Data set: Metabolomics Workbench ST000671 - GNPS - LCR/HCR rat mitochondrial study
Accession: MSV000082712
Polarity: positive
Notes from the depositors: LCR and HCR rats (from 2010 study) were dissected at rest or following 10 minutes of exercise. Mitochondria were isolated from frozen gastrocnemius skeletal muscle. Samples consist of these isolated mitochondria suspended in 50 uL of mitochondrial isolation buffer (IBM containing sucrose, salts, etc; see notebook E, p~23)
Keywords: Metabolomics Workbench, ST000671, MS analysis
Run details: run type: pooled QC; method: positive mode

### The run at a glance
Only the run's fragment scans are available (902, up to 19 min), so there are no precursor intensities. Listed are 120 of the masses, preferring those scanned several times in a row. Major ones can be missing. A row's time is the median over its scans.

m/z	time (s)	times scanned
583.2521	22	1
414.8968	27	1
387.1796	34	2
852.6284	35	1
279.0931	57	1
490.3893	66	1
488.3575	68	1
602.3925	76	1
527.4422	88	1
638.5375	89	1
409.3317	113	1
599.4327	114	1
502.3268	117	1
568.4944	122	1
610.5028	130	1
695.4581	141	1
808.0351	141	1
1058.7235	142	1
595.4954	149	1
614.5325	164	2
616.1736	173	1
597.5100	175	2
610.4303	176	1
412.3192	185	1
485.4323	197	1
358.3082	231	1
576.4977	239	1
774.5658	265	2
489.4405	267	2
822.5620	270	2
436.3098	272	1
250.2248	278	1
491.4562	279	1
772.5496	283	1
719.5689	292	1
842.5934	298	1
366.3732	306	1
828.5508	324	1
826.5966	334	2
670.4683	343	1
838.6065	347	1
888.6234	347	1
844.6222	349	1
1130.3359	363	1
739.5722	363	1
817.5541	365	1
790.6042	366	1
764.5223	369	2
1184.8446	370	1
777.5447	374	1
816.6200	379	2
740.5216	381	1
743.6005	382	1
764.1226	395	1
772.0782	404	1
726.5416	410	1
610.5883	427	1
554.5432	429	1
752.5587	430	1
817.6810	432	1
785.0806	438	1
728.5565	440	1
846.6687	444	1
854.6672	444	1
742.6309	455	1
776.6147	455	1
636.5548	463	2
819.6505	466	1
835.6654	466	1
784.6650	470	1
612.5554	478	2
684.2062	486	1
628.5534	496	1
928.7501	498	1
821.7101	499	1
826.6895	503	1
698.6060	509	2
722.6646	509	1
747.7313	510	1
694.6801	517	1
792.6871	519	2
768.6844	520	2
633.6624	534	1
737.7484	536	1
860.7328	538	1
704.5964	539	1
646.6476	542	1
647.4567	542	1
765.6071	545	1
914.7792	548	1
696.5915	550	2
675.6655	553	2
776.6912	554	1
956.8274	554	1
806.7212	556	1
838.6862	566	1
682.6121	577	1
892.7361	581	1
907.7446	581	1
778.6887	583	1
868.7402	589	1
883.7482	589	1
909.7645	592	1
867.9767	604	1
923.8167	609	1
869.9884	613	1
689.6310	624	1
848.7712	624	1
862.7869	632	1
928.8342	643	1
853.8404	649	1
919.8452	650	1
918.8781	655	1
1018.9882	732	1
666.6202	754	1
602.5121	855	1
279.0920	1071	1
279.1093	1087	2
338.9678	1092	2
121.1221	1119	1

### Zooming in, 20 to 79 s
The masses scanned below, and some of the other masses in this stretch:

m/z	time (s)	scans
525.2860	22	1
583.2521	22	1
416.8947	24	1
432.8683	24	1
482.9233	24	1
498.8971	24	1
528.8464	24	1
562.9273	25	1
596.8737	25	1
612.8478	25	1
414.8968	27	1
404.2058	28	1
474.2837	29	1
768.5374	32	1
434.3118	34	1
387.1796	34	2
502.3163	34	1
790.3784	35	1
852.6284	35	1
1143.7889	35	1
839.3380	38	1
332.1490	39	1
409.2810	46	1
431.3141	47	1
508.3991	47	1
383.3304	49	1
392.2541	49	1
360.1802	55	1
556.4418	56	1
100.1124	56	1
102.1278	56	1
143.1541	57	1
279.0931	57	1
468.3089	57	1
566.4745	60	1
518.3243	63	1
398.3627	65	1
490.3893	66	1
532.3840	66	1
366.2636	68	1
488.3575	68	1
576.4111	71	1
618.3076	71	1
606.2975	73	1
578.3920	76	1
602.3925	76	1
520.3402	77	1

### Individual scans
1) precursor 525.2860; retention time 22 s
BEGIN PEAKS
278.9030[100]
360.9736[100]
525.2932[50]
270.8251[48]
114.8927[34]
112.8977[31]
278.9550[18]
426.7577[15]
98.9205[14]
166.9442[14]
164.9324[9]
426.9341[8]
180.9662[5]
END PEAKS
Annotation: Best ion formula, uncertain: C22H46NaO12+. Another ion of the same compound would help confirm this. Some main peaks are unassigned, so the spectrum may be mixed.

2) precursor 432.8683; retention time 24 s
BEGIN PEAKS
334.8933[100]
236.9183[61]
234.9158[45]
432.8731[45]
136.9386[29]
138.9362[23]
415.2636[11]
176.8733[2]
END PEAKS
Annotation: Likely inorganic or metal-containing ion. (p = 0.80)

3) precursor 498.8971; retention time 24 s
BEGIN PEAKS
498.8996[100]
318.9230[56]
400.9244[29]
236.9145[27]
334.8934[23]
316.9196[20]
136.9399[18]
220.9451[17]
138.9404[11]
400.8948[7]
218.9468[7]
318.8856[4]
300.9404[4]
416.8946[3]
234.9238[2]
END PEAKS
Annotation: Likely salt cluster ion. (p = 0.80)

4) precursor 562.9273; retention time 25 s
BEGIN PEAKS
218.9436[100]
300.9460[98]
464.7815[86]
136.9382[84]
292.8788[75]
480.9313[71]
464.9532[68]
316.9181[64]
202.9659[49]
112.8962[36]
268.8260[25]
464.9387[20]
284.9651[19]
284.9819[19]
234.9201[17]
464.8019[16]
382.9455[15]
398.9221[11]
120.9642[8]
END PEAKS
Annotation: Likely inorganic or metal-containing ion. (p = 0.80)

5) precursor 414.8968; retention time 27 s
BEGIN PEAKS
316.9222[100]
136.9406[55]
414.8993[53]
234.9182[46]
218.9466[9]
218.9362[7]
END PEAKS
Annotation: Likely inorganic or metal-containing ion. (p = 0.80)

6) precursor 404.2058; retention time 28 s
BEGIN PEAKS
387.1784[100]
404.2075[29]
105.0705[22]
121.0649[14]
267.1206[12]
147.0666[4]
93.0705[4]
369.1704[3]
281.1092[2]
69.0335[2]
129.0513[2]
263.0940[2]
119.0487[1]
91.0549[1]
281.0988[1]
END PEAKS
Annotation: Likely formula C22H26O6 ([M+NH4]+, ion C22H30NO6+). (p = 0.99).
Possible structures for C22H26O6 [M+NH4]+ (probability):
Cc1ccc(C2OC3COC(c4ccc(C)cc4)OC3C(C(O)CO)O2)cc1, p=0.47
Cc1cccc(C2OC3COC(c4cccc(C)c4)OC3C(C(O)CO)O2)c1, p=0.06
Cc1ccccc1C1OC2COC(c3ccccc3C)OC2C(C(O)CO)O1, p=0.05
Cc1ccc(C2OCC(C3OC(c4ccc(C)cc4)OC3C(O)CO)O2)cc1, p=0.04
other, p=0.38
Annotated peaks:
105.0705 C8H9+
121.0649 C8H9O+
387.1784 C22H27O6+
404.2075 C22H30NO6+ (precursor)

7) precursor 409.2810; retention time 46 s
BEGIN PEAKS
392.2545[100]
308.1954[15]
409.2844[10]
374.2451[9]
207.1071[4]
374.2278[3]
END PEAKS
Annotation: Best ion formula, uncertain: C21H37N4O4+. (p = 0.89).
Annotated peaks:
308.1954 C16H26N3O3+
374.2451 C21H32N3O3+
392.2545 C21H34N3O4+
409.2844 C21H37N4O4+ (precursor)

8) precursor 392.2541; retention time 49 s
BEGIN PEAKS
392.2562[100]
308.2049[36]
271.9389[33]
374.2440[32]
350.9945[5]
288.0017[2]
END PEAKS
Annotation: Best ion formula, uncertain: C21H34N3O4+. This scan alone may not settle the call.

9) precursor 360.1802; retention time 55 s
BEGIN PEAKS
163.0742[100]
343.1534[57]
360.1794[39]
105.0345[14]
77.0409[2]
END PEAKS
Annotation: Best ion formula, uncertain: C20H26NO5+.

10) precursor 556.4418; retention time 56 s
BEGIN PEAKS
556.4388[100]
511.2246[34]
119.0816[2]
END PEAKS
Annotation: Best ion formula, uncertain: C28H62NO9+. This scan alone may not settle the call.

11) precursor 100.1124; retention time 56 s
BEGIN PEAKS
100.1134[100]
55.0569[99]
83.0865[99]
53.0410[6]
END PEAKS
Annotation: Composition C6H14N+; not identified further.

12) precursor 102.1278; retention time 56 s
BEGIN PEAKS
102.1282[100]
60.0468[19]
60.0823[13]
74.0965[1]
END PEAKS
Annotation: Best ion formula, uncertain: C6H16N+.

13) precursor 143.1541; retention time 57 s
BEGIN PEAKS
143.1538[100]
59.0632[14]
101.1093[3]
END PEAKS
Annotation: Likely formula C8H18N2 ([M+H]+, ion C8H19N2+).

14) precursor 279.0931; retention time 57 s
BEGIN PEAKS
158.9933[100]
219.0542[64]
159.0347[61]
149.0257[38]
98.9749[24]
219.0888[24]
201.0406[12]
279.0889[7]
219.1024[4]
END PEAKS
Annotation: Likely metal adduct ion. (p = 0.62)

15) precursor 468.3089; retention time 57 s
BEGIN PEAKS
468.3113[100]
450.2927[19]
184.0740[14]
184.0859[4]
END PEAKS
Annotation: Composition C22H47NO7P+; not identified further.

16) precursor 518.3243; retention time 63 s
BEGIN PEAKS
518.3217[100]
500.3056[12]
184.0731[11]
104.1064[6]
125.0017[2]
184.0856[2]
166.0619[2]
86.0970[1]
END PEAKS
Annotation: lysophosphatidylcholine; LPC 18:3; C26H48NO7P; [M+H]+.
Annotated peaks:
86.0970 C5H12N+
104.1064 C5H14NO+
166.0619 C9H10O3+•
184.0731 C5H15NO4P+
518.3217 C26H49NO7P+ (precursor)

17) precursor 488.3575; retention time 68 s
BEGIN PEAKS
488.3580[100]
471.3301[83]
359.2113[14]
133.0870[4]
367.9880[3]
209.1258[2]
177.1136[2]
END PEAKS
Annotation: Tentatively CC(C)(C)CC(C)(C)c1ccc(OCCOCCOCCOCCOCCOCCO)cc1 or a related isomer (C26H46O7, [M+NH4]+). (p = 0.52).
Possible structures for C26H46O7 [M+NH4]+ (probability):
CC(C)(C)CC(C)(C)c1ccc(OCCOCCOCCOCCOCCOCCO)cc1, p=0.44
other, p=0.56
Annotated peaks:
471.3301 C26H47O7+
488.3580 C26H50NO7+ (precursor)

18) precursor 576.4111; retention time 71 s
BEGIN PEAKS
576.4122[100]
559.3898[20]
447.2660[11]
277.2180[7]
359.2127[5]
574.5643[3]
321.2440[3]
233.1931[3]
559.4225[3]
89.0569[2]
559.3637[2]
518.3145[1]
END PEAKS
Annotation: Composition C30H58NO9+; not identified further. This scan alone may not settle the call.

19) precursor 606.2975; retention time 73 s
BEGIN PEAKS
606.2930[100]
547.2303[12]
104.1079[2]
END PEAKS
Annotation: Best ion formula, uncertain: C30H50KNO7P+. Another ion of the same compound would help confirm this.

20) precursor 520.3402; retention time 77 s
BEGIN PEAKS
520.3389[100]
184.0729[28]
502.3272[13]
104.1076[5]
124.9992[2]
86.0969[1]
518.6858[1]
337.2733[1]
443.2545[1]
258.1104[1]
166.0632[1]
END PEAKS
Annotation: [M+H]+ of LPC 18:2, C26H50NO7P (rule-based lipid annotation).
Annotated peaks:
86.0969 C5H12N+
104.1076 C5H14NO+
124.9992 C2H6O4P+
184.0729 C5H15NO4P+
502.3272 C26H49NO6P+
520.3389 C26H51NO7P+ (precursor)

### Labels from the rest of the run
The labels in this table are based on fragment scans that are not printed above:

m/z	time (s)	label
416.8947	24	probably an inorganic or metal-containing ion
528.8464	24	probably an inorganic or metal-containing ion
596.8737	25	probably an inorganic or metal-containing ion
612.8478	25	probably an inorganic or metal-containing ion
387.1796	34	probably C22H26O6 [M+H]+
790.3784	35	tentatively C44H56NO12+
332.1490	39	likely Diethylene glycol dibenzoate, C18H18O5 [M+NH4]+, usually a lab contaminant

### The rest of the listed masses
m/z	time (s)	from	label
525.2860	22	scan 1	tentatively C22H46NaO12+ (the spectrum may be mixed)
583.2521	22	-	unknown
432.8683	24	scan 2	probably an inorganic or metal-containing ion
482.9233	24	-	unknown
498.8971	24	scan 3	probably a salt cluster ion
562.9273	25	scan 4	probably an inorganic or metal-containing ion
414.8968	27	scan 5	probably an inorganic or metal-containing ion
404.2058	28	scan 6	probably C22H26O6 [M+NH4]+
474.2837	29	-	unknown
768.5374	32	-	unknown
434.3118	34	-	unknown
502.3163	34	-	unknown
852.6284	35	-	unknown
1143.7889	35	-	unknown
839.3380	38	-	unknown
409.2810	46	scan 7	tentatively C21H37N4O4+
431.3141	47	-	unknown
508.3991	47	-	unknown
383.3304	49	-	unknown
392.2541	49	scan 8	tentatively C21H34N3O4+
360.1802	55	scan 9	tentatively C20H26NO5+
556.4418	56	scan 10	tentatively C28H62NO9+
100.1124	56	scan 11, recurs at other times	probably C6H14N+ (perhaps background, or a peak's tail)
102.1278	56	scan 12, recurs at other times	tentatively C6H16N+ (perhaps background, or a peak's tail)
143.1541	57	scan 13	probably C8H18N2 [M+H]+
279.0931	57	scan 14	probably a metal adduct ion
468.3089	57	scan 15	probably C22H47NO7P+
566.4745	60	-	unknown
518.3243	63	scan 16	LPC 18:3, C26H48NO7P [M+H]+
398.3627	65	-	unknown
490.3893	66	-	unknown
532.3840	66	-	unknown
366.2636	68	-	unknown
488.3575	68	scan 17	tentatively CC(C)(C)CC(C)(C)c1ccc(OCCOCCOCCOCCOCCOCCO)cc1 or an isomer, C26H46O7 [M+NH4]+, usually a lab contaminant
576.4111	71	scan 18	probably C30H58NO9+
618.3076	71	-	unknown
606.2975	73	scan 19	tentatively C30H50KNO7P+
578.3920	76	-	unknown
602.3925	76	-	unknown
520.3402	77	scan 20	LPC 18:2, C26H50NO7P [M+H]+